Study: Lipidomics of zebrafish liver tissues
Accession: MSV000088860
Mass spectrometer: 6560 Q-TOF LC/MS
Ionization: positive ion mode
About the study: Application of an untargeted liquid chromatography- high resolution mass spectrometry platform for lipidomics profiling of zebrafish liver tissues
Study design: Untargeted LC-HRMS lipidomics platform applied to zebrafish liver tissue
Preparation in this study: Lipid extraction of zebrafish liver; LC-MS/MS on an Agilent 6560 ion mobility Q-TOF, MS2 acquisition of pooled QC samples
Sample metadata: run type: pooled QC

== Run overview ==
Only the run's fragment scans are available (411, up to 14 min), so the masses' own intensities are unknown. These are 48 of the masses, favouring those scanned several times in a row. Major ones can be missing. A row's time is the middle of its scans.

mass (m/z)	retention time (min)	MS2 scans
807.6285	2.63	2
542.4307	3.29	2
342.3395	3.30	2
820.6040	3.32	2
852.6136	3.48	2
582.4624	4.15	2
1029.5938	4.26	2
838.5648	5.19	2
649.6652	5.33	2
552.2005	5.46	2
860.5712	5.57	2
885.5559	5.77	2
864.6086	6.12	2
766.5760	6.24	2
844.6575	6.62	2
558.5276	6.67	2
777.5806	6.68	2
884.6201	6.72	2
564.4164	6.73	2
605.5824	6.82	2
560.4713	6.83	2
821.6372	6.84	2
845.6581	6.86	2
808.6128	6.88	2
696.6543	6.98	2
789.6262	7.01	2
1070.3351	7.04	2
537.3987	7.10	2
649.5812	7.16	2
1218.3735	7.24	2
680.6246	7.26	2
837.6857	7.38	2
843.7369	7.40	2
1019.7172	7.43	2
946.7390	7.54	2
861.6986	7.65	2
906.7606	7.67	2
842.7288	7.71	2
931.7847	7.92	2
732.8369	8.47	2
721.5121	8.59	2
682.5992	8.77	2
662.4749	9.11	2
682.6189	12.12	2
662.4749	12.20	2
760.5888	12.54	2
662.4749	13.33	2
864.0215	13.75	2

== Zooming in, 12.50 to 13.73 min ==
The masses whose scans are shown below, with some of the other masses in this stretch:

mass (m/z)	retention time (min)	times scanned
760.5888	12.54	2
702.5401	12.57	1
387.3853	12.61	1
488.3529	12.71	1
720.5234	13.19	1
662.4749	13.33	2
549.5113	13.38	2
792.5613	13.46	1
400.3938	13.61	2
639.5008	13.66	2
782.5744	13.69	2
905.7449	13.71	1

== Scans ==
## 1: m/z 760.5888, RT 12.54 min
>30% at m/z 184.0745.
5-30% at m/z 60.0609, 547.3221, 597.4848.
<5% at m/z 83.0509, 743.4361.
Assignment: Level 3: PC 34:1 | C42H82NO8P | [M+H]+. Sum composition; the individual chains are not resolved.

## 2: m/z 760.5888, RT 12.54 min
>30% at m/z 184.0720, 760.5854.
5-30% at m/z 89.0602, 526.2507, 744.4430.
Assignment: Likely formula C42H82NO8P ([M+H]+, ion C42H83NO8P+). Likely class: Glycerophospholipids.
Fragment ions: 184.0720 C5H15NO4P+ | 760.5854 precursor

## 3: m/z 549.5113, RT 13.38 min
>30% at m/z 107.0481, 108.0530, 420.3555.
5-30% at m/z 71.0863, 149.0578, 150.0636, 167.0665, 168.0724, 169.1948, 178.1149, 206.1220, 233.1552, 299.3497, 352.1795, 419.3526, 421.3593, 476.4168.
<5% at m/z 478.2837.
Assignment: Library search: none. No confident formula. Small ions: 169.1948 C12H25+, 71.0863 C5H11+.

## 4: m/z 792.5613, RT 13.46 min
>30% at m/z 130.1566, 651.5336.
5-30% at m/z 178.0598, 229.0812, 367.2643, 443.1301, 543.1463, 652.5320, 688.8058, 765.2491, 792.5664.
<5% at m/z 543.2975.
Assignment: Fragments are those of a phosphatidylethanolamine. Mass fits PE 40:6, C45H78NO8P, as [M+H]+.
Fragment ions: 367.2643 C25H35O2+ | 651.5336 C43H71O4+ | 652.5320 C42H70NO4+

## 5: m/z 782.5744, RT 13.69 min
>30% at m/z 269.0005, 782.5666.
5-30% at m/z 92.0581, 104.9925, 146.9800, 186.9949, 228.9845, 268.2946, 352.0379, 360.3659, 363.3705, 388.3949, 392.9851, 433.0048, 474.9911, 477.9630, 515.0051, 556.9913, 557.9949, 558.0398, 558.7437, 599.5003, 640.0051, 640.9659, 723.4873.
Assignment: Tentative composition C42H82NNaO8P+. Another ion of the same compound would help confirm this.

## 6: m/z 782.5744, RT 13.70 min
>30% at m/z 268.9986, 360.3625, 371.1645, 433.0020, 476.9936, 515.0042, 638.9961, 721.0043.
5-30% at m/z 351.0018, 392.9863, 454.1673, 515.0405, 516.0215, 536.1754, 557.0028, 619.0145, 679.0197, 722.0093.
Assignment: Tentative composition C42H82NNaO8P+. Another ion of the same compound would help confirm this. Much of the strong signal is not assigned to this ion.

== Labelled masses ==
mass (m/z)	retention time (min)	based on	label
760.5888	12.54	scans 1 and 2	PC 34:1, C42H82NO8P [M+H]+
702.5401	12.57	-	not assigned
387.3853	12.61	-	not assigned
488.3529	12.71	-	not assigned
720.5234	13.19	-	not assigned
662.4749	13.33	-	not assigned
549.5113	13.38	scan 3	not assigned
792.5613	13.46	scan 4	PE 40:6, C45H78NO8P [M+H]+
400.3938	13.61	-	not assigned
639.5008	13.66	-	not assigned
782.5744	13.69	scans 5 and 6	tentatively C42H82NNaO8P+
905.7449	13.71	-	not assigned